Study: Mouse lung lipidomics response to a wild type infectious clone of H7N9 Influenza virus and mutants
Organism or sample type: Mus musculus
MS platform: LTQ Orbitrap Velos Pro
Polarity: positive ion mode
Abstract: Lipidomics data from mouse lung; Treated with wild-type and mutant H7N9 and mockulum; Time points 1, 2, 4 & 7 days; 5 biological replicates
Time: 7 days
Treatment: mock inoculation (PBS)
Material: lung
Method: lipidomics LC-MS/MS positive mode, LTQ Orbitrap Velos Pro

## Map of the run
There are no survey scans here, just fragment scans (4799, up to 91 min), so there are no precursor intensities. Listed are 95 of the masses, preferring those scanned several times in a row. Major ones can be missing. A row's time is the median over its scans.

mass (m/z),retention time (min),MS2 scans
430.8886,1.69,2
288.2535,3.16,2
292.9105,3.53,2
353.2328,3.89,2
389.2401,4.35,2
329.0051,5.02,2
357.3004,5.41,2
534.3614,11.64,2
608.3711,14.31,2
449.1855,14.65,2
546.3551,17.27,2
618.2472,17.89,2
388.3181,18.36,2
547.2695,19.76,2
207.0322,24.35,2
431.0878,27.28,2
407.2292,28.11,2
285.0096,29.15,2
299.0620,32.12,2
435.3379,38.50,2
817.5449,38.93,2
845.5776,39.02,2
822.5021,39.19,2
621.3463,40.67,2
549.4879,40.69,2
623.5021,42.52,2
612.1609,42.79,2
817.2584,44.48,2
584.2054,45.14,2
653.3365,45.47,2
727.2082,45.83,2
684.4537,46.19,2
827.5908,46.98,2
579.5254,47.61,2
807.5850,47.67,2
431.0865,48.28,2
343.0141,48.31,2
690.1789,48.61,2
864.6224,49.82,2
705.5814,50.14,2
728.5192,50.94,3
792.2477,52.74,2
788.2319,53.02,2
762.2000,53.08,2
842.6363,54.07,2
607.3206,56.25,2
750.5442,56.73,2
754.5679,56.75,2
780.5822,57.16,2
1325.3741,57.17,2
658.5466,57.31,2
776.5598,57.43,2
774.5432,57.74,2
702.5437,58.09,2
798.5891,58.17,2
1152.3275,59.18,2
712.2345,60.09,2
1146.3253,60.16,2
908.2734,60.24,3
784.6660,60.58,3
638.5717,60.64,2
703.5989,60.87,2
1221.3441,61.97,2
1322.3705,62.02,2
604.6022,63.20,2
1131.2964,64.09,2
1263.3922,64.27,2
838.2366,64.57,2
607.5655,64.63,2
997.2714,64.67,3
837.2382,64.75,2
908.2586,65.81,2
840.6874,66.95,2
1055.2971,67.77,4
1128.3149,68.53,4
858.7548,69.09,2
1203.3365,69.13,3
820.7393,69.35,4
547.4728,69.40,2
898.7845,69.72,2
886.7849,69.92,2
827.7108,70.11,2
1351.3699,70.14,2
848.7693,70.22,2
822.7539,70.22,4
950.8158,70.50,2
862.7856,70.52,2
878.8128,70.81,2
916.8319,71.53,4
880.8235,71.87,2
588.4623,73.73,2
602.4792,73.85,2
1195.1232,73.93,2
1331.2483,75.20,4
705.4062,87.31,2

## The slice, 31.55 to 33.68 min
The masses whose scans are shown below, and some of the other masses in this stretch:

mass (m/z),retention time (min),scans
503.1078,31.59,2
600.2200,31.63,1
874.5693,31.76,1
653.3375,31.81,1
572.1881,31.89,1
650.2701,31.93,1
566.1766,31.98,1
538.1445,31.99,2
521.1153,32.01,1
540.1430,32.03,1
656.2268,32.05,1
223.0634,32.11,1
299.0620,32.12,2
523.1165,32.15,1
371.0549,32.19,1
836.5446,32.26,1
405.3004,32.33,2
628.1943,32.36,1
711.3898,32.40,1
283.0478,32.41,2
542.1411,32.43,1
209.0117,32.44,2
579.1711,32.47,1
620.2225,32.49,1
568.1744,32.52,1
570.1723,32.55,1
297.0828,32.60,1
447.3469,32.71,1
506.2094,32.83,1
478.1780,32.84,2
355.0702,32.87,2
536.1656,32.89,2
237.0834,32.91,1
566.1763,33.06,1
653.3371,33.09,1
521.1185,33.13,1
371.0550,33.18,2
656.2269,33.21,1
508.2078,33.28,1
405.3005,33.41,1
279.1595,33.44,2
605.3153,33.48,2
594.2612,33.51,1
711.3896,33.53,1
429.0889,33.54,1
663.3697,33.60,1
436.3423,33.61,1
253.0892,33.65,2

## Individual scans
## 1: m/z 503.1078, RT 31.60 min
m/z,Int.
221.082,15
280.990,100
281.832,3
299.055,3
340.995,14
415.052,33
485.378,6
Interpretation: Reads as siloxane background ion. This scan alone may not settle the call. Estimated probability 0.93.

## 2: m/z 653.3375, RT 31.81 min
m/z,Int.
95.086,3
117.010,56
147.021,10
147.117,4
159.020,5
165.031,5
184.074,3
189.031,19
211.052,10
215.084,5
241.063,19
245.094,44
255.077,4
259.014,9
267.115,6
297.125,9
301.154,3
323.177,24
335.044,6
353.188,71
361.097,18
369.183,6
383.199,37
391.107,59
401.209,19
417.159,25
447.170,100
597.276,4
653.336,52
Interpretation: Tentative composition C34H55O8P2+. Estimated probability 0.57.
Annotated peaks: 147.021 = C5H8O3P+; 147.117 = C11H15+; 159.020 = C6H8O3P+; 165.031 = C5H10O4P+; 189.031 = C7H10O4P+; 211.052 = C10H12O3P+; 215.084 = C10H16O3P+; 241.063 = C11H14O4P+; 245.094 = C11H18O4P+; 259.014 = C6H13O7P2+; 267.115 = C14H20O3P+; 297.125 = C15H22O4P+; 323.177 = C18H28O3P+; 335.044 = C12H17O7P2+; 353.188 = C19H30O4P+; 361.097 = C15H23O6P2+; 369.183 = C19H30O5P+; 383.199 = C20H32O5P+; 391.107 = C16H25O7P2+; 417.159 = C19H31O6P2+; 447.170 = C20H33O7P2+; 653.336 = C34H55O8P2+ (precursor)

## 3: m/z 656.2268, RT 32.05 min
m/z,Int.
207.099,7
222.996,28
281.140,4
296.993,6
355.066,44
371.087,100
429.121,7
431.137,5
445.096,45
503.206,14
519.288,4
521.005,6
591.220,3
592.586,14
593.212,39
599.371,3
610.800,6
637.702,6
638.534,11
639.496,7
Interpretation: Formula candidates: C32H38N3O10S+ 0.11. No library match.

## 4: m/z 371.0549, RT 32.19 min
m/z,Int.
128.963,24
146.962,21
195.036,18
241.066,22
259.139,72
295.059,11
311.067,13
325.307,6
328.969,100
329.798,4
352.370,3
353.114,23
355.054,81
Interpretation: Reads as metal adduct ion. This scan alone may not settle the call. Estimated probability 0.75.

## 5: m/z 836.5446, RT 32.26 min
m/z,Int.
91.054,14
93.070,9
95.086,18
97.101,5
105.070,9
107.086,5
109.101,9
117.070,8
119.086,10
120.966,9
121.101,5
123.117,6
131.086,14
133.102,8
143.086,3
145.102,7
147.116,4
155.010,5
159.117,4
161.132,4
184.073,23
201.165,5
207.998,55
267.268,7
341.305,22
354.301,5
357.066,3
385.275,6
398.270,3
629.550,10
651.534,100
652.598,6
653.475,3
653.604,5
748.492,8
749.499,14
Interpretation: The ion is C46H79NO10P+. Estimated probability 1.00.
Annotated peaks: 91.054 = C7H7+; 93.070 = C7H9+; 95.086 = C7H11+; 97.101 = C7H13+; 105.070 = C8H9+; 107.086 = C8H11+; 109.101 = C8H13+; 117.070 = C9H9+; 119.086 = C9H11+; 121.101 = C9H13+; 123.117 = C9H15+; 131.086 = C10H11+; 133.102 = C10H13+; 145.102 = C11H13+; 147.116 = C11H15+; 155.010 = C3H8O5P+; 184.073 = C5H15NO4P+; 201.165 = C15H21+; 267.268 = C18H35O+; 341.305 = C21H41O3+; 354.301 = C21H40NO3+; 385.275 = C25H37O3+; 629.550 = C41H73O4+; 748.492 = C42H71NO8P+ loss of C4H8O2

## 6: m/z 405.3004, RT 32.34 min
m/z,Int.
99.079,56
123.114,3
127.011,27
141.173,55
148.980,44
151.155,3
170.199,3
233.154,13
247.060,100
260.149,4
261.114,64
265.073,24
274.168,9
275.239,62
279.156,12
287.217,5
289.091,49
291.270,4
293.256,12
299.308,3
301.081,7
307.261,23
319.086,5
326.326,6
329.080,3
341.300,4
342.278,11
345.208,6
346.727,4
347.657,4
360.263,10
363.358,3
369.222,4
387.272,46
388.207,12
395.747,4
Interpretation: Tentative composition C25H41O4+. This scan alone may not settle the call. Some main peaks are unassigned, so the spectrum may be mixed.

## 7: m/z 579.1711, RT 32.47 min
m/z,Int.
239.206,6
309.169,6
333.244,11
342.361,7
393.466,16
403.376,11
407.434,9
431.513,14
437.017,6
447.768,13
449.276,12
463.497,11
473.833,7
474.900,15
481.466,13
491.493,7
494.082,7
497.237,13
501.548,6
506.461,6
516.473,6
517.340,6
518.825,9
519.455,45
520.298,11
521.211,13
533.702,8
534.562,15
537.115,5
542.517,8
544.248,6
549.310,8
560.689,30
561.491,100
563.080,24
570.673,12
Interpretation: Tentative composition C27H31O14+. Some main peaks are unassigned, so the spectrum may be mixed.

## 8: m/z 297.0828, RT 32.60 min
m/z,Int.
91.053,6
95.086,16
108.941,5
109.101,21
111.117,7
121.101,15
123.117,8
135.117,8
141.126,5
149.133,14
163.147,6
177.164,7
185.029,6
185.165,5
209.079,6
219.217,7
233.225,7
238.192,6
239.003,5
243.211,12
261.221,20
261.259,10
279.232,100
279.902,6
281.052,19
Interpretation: Low-mass fragments fit 95.086 C7H11+. Formula: undetermined. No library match.

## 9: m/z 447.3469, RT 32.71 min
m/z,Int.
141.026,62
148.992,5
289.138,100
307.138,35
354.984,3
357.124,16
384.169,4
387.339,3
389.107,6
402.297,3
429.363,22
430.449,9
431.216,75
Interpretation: Tentative composition C28H47O4+. This scan alone may not settle the call. Some main peaks are unassigned, so the spectrum may be mixed.

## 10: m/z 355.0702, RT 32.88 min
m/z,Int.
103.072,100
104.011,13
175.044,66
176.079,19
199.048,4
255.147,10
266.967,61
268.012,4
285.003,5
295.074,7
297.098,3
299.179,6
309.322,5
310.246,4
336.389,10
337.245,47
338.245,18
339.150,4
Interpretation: Reads as siloxane background ion. This scan alone may not settle the call. Estimated probability 0.93.

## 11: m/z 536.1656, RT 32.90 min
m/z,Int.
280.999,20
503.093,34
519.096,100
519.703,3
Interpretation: Reads as siloxane background ion. This scan alone may not settle the call. Estimated probability 0.93.

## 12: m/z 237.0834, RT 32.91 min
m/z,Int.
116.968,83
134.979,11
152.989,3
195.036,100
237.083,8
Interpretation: Reads as inorganic or metal-containing ion. Estimated probability 0.93.

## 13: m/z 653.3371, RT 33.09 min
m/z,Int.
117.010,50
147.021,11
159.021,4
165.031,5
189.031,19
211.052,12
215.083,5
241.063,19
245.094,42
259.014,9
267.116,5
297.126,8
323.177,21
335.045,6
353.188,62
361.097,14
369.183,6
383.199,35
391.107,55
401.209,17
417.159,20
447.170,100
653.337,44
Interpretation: Tentative composition C34H55O8P2+. Estimated probability 0.57.
Annotated peaks: 147.021 = C5H8O3P+; 159.021 = C6H8O3P+; 165.031 = C5H10O4P+; 189.031 = C7H10O4P+; 211.052 = C10H12O3P+; 215.083 = C10H16O3P+; 241.063 = C11H14O4P+; 245.094 = C11H18O4P+; 259.014 = C6H13O7P2+; 267.116 = C14H20O3P+; 297.126 = C15H22O4P+; 323.177 = C18H28O3P+; 335.045 = C12H17O7P2+; 353.188 = C19H30O4P+; 361.097 = C15H23O6P2+; 369.183 = C19H30O5P+; 383.199 = C20H32O5P+; 391.107 = C16H25O7P2+; 417.159 = C19H31O6P2+; 447.170 = C20H33O7P2+; 653.337 = C34H55O8P2+ (precursor)

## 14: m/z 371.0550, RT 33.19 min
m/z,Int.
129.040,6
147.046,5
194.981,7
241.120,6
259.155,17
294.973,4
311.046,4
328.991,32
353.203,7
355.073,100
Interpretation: Reads as metal adduct ion. This scan alone may not settle the call. Estimated probability 0.73.

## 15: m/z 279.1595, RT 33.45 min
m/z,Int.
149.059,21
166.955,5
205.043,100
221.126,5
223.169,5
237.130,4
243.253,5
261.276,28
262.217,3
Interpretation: The ion is C16H23O4+. This scan alone may not settle the call. Some main peaks are unassigned, so the spectrum may be mixed.

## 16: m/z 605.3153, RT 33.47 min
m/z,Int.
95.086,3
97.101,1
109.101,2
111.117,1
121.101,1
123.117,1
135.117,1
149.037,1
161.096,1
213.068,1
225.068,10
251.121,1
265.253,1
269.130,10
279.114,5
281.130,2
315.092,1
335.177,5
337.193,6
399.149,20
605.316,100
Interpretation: Tentatively Bis (2,4-di-tert-butylphenyl) pentaerythritol diphosphite, CC(C)(C)c1ccc(OP2OCC3(CO2)COP(Oc2ccc(C(C)(C)C)cc2C(C)(C)C)OC3)c(C(C)(C)C)c1 (C33H50O6P2, [M+H]+). Estimated probability 0.53. Likely class: Benzene and substituted derivatives.
Structure candidates for C33H50O6P2 [M+H]+, most likely first: Bis (2,4-di-tert-butylphenyl) pentaerythritol diphosphite, CC(C)(C)c1ccc(OP2OCC3(CO2)COP(Oc2ccc(C(C)(C)C)cc2C(C)(C)C)OC3)c(C(C)(C)C)c1 (53%); CC(C)Cc1ccc(OP2OCC3(CO2)COP(Oc2ccc(C(C)(C)C)cc2C(C)(C)C)OC3)c(C(C)(C)C)c1 (4%); none of these (43%)
Annotated peaks: 95.086 = C7H11+; 97.101 = C7H13+; 109.101 = C8H13+; 111.117 = C8H15+; 121.101 = C9H13+; 123.117 = C9H15+; 135.117 = C10H15+; 161.096 = C11H13O+; 225.068 = C11H14O3P+; 265.253 = C18H33O+; 269.130 = C14H22O3P+; 279.114 = C15H20O3P+; 281.130 = C15H22O3P+; 315.092 = C14H21O4P2+; 335.177 = C19H28O3P+; 337.193 = C19H30O3P+; 399.149 = C19H29O5P2+; 605.316 = C33H51O6P2+ (precursor)

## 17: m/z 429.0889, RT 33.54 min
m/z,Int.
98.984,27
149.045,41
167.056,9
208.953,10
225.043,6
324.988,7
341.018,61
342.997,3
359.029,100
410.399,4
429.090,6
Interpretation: Reads as siloxane background ion. Estimated probability 0.95.

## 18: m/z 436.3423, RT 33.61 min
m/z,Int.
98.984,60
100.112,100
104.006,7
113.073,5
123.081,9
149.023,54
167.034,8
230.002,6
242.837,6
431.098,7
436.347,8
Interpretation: Low-mass fragments fit 123.081 C8H11O+, 100.112 C6H14N+. Formula: undetermined. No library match.

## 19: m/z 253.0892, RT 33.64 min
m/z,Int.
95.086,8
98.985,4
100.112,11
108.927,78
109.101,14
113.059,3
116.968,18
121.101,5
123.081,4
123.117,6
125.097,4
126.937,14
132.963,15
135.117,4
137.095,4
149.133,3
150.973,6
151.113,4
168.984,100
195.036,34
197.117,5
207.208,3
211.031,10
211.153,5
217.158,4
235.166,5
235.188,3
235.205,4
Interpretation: Low-mass fragments fit 123.117 C9H15+, 121.101 C9H13+, 109.101 C8H13+, 95.086 C7H11+. Formula: undetermined. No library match.

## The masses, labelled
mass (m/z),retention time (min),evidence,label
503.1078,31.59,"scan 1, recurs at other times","probably a siloxane background ion (perhaps background, or a peak's tail)"
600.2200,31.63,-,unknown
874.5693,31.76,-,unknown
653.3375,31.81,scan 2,tentatively C34H55O8P2+
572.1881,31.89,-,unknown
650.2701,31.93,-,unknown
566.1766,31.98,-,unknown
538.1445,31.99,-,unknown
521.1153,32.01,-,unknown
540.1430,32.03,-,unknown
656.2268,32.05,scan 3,unknown
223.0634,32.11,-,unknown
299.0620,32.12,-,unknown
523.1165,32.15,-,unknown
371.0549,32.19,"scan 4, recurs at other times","probably a metal adduct ion (perhaps background, or a peak's tail)"
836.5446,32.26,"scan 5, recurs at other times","C46H79NO10P+ (perhaps background, or a peak's tail)"
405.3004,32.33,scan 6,tentatively C25H41O4+ (the spectrum may be mixed)
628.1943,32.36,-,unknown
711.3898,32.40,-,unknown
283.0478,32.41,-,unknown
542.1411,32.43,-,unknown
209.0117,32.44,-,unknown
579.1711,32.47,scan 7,tentatively C27H31O14+ (the spectrum may be mixed)
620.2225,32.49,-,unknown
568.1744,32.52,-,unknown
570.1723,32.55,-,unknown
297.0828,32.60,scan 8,unknown
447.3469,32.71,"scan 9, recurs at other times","tentatively C28H47O4+ (the spectrum may be mixed) (perhaps background, or a peak's tail)"
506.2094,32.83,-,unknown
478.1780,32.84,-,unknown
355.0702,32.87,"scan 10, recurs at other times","probably a siloxane background ion (perhaps background, or a peak's tail)"
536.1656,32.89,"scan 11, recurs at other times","probably a siloxane background ion (perhaps background, or a peak's tail)"
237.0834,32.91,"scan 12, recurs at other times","probably an inorganic or metal-containing ion (perhaps background, or a peak's tail)"
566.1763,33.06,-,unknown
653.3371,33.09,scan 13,tentatively C34H55O8P2+
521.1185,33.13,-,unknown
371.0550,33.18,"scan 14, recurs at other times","probably a metal adduct ion (perhaps background, or a peak's tail)"
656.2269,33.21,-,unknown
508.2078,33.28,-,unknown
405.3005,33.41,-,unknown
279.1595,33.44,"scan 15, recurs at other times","probably C16H23O4+ (the spectrum may be mixed) (perhaps background, or a peak's tail)"
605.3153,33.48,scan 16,"tentatively Bis (2,4-di-tert-butylphenyl) pentaerythritol diphosphite, C33H50O6P2 [M+H]+, usually a lab contaminant"
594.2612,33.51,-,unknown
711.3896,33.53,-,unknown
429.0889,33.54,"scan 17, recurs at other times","probably a siloxane background ion (perhaps background, or a peak's tail)"
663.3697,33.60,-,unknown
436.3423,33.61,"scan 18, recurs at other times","unknown (perhaps background, or a peak's tail)"
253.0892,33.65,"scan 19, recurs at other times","unknown (perhaps background, or a peak's tail)"